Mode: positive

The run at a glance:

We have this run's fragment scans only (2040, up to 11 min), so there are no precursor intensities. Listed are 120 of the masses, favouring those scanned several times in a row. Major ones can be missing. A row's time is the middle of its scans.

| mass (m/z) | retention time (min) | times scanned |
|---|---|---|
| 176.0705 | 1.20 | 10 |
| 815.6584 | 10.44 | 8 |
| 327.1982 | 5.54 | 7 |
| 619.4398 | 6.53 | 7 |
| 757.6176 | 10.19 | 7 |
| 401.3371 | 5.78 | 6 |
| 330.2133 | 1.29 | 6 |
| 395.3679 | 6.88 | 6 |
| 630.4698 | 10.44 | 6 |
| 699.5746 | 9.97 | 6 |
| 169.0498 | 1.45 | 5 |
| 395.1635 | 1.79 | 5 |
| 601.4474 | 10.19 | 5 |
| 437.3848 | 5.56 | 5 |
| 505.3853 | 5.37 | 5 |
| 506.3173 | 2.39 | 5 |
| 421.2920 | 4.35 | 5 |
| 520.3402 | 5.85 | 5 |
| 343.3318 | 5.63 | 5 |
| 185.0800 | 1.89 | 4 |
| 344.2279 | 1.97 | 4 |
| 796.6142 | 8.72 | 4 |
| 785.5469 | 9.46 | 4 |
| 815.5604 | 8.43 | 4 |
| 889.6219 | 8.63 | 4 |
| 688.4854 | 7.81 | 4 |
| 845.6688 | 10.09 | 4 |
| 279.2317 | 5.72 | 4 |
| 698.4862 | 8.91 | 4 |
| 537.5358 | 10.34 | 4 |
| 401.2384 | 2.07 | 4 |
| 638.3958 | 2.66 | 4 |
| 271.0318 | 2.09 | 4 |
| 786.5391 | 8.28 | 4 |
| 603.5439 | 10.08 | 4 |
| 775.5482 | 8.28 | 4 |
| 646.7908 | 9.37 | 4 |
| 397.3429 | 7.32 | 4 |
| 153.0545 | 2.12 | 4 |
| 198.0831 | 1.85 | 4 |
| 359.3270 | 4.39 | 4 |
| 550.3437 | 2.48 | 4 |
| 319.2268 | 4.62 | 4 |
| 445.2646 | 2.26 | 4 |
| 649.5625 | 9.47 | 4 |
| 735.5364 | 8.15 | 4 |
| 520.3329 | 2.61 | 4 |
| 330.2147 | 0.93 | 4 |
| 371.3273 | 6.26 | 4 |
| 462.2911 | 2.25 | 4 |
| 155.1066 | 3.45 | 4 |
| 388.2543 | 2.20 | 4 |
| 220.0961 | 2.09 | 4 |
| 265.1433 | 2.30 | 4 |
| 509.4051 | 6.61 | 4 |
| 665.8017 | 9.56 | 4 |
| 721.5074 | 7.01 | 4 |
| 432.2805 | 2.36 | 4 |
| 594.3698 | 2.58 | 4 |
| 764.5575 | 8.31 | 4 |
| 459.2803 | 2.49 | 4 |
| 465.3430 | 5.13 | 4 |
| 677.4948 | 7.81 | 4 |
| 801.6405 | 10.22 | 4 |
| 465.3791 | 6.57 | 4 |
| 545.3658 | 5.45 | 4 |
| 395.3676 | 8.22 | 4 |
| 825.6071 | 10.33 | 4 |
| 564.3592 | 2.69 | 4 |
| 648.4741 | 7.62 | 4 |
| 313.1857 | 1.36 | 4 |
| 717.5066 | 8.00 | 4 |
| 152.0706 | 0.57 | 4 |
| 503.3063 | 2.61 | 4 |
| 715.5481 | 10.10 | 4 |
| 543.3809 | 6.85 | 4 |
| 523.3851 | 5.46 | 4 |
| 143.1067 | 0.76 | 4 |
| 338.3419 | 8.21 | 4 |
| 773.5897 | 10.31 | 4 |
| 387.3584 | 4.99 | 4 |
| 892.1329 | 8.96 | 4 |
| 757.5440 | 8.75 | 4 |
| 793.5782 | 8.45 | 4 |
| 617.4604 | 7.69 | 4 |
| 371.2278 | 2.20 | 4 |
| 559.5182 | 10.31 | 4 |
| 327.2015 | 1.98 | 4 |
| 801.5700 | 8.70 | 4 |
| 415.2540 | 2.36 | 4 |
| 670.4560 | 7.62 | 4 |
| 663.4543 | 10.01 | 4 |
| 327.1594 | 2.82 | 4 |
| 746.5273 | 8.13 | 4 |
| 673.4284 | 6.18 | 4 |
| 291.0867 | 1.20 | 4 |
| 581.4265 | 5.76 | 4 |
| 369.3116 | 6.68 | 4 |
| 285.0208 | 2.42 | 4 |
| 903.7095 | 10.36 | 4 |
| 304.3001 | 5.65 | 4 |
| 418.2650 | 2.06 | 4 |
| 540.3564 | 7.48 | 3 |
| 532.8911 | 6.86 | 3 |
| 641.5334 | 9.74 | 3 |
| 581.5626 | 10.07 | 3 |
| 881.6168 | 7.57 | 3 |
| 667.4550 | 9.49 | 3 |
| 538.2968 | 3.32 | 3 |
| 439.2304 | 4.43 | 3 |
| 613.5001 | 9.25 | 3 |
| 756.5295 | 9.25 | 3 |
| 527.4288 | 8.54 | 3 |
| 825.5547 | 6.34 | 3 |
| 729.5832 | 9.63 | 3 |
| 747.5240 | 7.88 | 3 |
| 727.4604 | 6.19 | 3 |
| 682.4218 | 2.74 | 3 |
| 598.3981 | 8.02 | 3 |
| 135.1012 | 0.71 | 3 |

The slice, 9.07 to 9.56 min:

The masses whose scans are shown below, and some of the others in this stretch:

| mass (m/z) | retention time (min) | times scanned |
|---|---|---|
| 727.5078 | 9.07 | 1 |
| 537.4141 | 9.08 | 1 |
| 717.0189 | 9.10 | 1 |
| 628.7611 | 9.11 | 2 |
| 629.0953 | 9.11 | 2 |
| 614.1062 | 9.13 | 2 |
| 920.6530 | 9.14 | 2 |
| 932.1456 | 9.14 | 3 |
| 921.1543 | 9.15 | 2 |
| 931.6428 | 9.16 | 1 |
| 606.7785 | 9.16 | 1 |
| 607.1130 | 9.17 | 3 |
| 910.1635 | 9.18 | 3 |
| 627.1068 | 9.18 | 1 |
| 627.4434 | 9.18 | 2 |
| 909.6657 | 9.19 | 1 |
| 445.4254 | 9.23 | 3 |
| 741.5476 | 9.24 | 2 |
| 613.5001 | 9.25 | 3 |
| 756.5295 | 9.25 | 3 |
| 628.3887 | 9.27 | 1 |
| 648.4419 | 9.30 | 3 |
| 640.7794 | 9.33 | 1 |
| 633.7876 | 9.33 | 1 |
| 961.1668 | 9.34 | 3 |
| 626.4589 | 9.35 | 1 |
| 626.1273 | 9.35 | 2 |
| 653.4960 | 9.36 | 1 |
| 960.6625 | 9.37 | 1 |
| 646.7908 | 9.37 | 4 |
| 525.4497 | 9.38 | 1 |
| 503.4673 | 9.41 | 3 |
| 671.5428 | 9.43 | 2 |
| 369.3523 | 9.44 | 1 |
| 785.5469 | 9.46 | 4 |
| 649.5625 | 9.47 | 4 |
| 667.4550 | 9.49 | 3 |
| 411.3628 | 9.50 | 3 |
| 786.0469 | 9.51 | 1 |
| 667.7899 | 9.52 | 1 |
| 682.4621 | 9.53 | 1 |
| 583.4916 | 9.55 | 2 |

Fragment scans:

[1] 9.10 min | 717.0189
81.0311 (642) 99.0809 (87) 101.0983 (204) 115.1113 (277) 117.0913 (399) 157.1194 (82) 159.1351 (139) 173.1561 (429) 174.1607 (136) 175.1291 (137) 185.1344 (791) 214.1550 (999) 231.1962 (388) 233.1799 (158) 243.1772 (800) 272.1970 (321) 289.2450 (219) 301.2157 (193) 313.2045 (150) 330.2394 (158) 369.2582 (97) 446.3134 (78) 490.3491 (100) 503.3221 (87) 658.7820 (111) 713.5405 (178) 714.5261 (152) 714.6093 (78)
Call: Fragments with one fitting formula: 117.0913 C6H13O2+, 99.0809 C6H11O+. Formula: undetermined. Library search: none.

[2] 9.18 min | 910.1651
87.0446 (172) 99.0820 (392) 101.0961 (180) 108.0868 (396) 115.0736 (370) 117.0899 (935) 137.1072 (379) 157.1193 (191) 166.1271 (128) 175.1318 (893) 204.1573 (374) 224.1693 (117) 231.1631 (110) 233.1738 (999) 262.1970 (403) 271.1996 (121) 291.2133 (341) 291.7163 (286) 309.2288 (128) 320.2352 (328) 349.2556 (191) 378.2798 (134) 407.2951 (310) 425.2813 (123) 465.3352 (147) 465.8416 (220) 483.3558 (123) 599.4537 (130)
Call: Fragments with one fitting formula: 137.1072 C8H13N2+, 87.0446 C4H7O2+. Formula: undetermined. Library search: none.

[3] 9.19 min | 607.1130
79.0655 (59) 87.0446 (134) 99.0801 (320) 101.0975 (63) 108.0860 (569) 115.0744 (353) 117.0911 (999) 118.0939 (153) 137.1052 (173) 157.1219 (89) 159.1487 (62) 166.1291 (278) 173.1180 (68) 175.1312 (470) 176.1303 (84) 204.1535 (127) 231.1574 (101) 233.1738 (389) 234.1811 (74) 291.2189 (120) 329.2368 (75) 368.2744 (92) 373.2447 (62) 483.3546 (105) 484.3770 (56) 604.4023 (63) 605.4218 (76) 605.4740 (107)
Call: Fragments with one fitting formula: 173.1180 C9H17O3+, 87.0446 C4H7O2+. Formula: undetermined. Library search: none.

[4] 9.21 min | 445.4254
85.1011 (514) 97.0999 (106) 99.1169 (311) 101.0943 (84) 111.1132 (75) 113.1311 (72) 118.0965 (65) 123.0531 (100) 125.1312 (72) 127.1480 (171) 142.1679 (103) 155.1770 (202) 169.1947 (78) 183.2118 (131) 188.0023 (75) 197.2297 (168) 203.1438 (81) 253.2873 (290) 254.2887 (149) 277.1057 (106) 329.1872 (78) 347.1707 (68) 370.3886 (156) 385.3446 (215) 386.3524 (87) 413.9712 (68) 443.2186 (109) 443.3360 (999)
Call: Best ion formula, uncertain: C27H57O4+. A better scan would help confirm this. Much of the strong signal is not assigned to this ion.

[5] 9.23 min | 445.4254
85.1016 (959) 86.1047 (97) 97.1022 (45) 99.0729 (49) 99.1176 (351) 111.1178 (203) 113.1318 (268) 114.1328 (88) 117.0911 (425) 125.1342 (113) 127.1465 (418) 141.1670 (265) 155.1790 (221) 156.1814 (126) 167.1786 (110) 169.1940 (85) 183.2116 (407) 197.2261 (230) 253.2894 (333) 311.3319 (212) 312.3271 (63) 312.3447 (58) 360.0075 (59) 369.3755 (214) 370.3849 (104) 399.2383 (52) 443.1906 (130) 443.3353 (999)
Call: Fragments with one fitting formula: 169.1940 C12H25+, 167.1786 C12H23+, 155.1790 C11H23+, 113.1318 C8H17+, 111.1178 C8H15+, 99.1176 C7H15+, 85.1016 C6H13+. Formula: undetermined. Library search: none.

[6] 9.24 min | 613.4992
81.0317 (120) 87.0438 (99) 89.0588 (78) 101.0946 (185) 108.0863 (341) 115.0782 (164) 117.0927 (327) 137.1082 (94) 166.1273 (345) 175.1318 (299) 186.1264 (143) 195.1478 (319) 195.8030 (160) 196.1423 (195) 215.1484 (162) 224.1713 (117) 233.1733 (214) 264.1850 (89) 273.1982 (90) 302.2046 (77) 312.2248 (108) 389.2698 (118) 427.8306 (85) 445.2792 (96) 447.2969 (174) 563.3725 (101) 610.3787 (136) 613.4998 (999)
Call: Fragments with one fitting formula: 137.1082 C8H13N2+, 89.0588 C4H9O2+, 87.0438 C4H7O2+. Formula: undetermined. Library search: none.

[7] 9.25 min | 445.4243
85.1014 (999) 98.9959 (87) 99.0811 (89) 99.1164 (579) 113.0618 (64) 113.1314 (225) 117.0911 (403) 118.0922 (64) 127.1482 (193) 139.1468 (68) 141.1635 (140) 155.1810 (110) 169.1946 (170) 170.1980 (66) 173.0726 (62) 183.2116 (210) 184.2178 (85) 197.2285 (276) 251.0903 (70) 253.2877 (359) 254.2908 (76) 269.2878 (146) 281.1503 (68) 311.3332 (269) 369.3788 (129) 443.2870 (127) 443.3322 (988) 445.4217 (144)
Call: Best ion formula, uncertain: C27H57O4+. (p = 0.73). Likely class: Organooxygen compounds.
Fragment ions: 85.1014 C6H13+; 99.0811 C6H11O+; 99.1164 C7H15+; 113.1314 C8H17+; 117.0911 C6H13O2+; 127.1482 C9H19+; 141.1635 C10H21+; 169.1946 C12H25+; 183.2116 C13H27+; 253.2877 C18H37+ loss of C9H20O4; 445.4217 precursor
Possible structures for C27H56O4 [M+H]+ (probability): 1-[1-(1-octadecoxypropan-2-yloxy)propan-2-yloxy]propan-2-ol, CCCCCCCCCCCCCCCCCCOCC(C)OCC(C)OCC(C)O 43%; 2-[2-(2-octadecoxypropoxy)propoxy]propan-1-ol, CCCCCCCCCCCCCCCCCCOC(C)COC(C)COC(C)CO 11%; other 46%

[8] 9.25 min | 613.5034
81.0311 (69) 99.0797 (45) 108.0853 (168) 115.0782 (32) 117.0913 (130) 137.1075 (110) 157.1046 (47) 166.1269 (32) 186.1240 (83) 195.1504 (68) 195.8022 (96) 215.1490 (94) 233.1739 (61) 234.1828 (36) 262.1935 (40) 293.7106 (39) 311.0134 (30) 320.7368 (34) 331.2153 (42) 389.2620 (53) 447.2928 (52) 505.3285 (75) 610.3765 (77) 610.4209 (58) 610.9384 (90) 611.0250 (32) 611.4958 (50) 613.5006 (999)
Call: Fragments with one fitting formula: 137.1075 C8H13N2+, 117.0913 C6H13O2+. Formula: undetermined. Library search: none.

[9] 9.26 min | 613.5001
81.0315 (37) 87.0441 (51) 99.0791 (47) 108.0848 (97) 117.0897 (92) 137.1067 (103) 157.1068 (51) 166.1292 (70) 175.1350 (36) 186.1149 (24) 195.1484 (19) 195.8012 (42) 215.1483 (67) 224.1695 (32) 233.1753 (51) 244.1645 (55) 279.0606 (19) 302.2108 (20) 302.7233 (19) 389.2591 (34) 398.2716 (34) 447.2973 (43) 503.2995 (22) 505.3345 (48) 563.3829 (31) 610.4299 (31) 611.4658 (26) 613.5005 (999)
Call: Fragments with one fitting formula: 137.1067 C8H13N2+, 87.0441 C4H7O2+. Formula: undetermined. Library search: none.

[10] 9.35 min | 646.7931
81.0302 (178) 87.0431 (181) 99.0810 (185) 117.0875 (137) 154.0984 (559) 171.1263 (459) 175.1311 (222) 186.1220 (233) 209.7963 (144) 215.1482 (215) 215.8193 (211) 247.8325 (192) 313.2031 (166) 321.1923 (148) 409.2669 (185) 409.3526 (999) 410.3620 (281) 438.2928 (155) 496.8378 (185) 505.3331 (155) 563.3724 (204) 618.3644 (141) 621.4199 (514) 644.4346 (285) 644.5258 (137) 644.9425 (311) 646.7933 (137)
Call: Fragments with one fitting formula: 99.0810 C6H11O+, 87.0431 C4H7O2+. Formula: undetermined. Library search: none.

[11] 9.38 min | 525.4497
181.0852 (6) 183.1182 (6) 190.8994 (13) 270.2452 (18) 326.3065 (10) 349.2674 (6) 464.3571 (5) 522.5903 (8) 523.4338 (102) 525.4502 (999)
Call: Ion formula C30H62NaO5+; adduct and structure open. This ion alone may not settle the call.

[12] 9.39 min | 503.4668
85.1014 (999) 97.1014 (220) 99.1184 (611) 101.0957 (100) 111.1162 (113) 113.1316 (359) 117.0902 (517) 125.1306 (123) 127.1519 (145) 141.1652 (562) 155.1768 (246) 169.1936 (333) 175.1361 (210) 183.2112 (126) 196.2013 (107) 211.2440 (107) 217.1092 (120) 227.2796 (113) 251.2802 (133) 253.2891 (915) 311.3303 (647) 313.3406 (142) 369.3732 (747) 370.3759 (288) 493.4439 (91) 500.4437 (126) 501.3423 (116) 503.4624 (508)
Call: Fragments with one fitting formula: 113.1316 C8H17+, 111.1162 C8H15+, 97.1014 C7H13+, 85.1014 C6H13+. Ranked ion formulas (unconfirmed): C30H63O5+ 0.48. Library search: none.

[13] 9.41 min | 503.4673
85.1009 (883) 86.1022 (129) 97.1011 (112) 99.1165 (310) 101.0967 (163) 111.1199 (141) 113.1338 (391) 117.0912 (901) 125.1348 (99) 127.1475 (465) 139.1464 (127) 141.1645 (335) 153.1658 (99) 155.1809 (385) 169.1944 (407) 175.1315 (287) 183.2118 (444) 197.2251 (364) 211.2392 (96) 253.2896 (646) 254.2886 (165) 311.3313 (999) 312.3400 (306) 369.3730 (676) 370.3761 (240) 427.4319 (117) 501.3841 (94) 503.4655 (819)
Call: Likely formula C30H62O5 ([M+H]+, ion C30H63O5+). (p = 0.97). Likely class: Organooxygen compounds.
Fragment ions: 85.1009 C6H13+; 97.1011 C7H13+; 99.1165 C7H15+; 101.0967 C6H13O+; 117.0912 C6H13O2+; 127.1475 C9H19+; 141.1645 C10H21+; 169.1944 C12H25+; 183.2118 C13H27+; 197.2251 C14H29+; 253.2896 C18H37+; 311.3313 C21H43O+ loss of C9H20O4; 369.3730 C24H49O2+ loss of C6H14O3; 503.4655 precursor
Possible structures for C30H62O5 [M+H]+ (probability): CCCCCCCCCCCCCCCCCCOCC(C)OCC(C)OCC(C)OCC(C)O 13%; 2-[2-[2-(2-octadecoxypropoxy)propoxy]propoxy]propan-1-ol, CCCCCCCCCCCCCCCCCCOC(C)COC(C)COC(C)COC(C)CO 6%; other 81%

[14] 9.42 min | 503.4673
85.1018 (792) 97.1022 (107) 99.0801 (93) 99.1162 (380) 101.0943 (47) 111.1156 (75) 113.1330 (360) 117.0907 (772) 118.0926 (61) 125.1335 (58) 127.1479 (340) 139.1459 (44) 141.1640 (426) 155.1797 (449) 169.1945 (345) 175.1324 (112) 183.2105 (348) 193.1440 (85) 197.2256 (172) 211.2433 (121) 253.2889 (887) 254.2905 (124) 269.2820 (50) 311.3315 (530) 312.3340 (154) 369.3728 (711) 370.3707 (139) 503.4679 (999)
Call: Likely formula C30H62O5 ([M+H]+, ion C30H63O5+). (p = 0.99). Likely class: Organooxygen compounds.
Fragment ions: 85.1018 C6H13+; 99.0801 C6H11O+; 99.1162 C7H15+; 113.1330 C8H17+; 117.0907 C6H13O2+; 125.1335 C9H17+; 127.1479 C9H19+; 141.1640 C10H21+; 155.1797 C11H23+; 169.1945 C12H25+; 175.1324 C9H19O3+; 183.2105 C13H27+; 193.1440 C9H21O4+; 197.2256 C14H29+; 211.2433 C15H31+; 253.2889 C18H37+; 269.2820 C18H37O+; 311.3315 C21H43O+ loss of C9H20O4; 369.3728 C24H49O2+ loss of C6H14O3; 503.4679 precursor
Possible structures for C30H62O5 [M+H]+ (probability): CCCCCCCCCCCCCCCCCCOCC(C)OCC(C)OCC(C)OCC(C)O 13%; 2-[2-[2-(2-octadecoxypropoxy)propoxy]propoxy]propan-1-ol, CCCCCCCCCCCCCCCCCCOC(C)COC(C)COC(C)COC(C)CO 6%; other 81%

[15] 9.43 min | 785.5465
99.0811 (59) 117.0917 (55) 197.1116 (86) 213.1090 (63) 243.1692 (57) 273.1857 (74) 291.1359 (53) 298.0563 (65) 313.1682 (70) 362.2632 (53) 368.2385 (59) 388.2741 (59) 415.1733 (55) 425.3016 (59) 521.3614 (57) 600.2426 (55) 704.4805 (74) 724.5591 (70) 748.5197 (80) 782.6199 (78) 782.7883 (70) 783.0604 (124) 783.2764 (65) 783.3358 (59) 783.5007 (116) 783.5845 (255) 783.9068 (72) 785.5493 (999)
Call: Fragments with one fitting formula: 117.0917 C6H13O2+, 99.0811 C6H11O+. Formula: undetermined. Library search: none.

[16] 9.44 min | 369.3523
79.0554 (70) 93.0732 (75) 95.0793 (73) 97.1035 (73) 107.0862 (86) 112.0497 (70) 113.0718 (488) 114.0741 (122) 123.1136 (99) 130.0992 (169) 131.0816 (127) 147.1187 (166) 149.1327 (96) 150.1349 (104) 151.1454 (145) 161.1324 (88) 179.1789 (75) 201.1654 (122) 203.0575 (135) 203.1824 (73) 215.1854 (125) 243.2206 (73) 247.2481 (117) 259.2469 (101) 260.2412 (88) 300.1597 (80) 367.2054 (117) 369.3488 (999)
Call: Ion formula C27H45+; adduct and structure open. A better scan would help confirm this.

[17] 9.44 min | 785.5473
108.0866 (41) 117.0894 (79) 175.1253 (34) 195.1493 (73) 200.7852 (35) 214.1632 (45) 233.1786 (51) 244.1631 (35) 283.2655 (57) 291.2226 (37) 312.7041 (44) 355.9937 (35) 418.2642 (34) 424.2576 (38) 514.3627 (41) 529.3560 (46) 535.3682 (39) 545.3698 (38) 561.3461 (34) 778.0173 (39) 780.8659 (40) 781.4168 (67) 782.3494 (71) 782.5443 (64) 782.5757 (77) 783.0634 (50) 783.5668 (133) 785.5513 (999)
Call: Formula: undetermined. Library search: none.

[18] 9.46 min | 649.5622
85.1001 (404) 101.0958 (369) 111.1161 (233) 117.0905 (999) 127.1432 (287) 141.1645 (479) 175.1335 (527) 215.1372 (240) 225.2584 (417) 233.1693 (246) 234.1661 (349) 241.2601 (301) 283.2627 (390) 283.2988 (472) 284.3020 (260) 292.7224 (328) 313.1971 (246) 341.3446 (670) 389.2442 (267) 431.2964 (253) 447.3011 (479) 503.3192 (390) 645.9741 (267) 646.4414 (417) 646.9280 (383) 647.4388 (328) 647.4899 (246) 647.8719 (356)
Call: Fragments with one fitting formula: 141.1645 C10H21+, 111.1161 C8H15+, 85.1001 C6H13+. Formula: undetermined. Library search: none.

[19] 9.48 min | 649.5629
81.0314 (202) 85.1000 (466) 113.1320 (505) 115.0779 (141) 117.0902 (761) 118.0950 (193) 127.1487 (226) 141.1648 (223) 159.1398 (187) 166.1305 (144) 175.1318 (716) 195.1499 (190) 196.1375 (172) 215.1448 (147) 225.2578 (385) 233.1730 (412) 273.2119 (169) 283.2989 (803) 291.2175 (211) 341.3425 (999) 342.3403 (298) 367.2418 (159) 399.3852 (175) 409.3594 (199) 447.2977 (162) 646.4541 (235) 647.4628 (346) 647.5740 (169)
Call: Fragments with one fitting formula: 127.1487 C9H19+, 113.1320 C8H17+. Formula: undetermined. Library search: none.

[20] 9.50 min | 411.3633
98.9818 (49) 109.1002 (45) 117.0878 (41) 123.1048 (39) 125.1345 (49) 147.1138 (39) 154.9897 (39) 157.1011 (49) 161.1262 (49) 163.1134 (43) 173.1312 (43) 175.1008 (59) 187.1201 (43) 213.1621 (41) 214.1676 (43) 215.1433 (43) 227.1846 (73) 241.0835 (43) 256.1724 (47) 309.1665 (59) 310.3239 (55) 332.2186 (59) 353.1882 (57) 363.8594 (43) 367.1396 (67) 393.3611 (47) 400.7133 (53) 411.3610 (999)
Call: Best ion formula, uncertain: C29H47O+. A better scan would help confirm this.

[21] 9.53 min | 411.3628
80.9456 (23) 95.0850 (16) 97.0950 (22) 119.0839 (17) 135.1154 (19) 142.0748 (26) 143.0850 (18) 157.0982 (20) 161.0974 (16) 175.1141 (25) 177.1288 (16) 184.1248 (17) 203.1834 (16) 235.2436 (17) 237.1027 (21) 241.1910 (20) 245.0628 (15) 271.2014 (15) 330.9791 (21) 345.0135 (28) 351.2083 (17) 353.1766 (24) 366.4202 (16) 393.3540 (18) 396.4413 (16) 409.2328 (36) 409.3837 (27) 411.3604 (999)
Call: Best ion formula, uncertain: C29H47O+. A better scan would help confirm this.

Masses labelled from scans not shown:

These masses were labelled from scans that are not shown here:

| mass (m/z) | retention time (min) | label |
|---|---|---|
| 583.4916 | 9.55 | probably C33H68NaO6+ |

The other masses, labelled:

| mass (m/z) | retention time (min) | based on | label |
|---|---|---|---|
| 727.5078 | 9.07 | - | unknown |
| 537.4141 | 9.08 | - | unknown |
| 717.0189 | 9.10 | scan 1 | unknown |
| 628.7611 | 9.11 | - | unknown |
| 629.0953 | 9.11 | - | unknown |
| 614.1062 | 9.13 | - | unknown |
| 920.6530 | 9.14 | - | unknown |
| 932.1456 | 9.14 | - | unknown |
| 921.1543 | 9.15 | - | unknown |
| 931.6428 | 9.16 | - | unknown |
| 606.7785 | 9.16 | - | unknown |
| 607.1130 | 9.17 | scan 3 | unknown |
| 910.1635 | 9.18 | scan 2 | unknown |
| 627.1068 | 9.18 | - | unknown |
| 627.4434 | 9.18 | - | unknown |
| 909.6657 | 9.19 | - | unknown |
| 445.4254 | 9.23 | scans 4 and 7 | tentatively C27H57O4+ (the spectrum may be mixed) |
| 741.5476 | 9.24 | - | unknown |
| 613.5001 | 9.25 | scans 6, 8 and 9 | unknown |
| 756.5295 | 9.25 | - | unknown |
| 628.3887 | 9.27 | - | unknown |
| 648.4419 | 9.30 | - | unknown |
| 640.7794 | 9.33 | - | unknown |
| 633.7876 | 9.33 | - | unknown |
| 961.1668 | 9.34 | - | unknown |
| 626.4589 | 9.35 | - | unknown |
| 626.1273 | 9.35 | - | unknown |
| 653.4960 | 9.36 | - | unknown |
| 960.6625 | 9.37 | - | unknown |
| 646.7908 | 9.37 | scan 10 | unknown |
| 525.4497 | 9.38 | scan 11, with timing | probably [M+Na]+ of the molecule that gives 503.4673 (C30H62O5) |
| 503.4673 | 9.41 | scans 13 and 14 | probably C30H62O5 [M+H]+ |
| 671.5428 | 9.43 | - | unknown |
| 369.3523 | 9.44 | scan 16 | probably C27H45+ |
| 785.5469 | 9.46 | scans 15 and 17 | unknown |
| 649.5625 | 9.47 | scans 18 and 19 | unknown |
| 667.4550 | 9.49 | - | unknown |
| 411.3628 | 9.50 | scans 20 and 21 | tentatively C29H47O+ |
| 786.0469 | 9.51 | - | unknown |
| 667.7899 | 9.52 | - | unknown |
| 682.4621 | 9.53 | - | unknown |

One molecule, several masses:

- At 9.41 min, 2 masses probably come from one molecule, C30H62O5: 503.4673 [M+H]+ and 525.4497 [M+Na]+.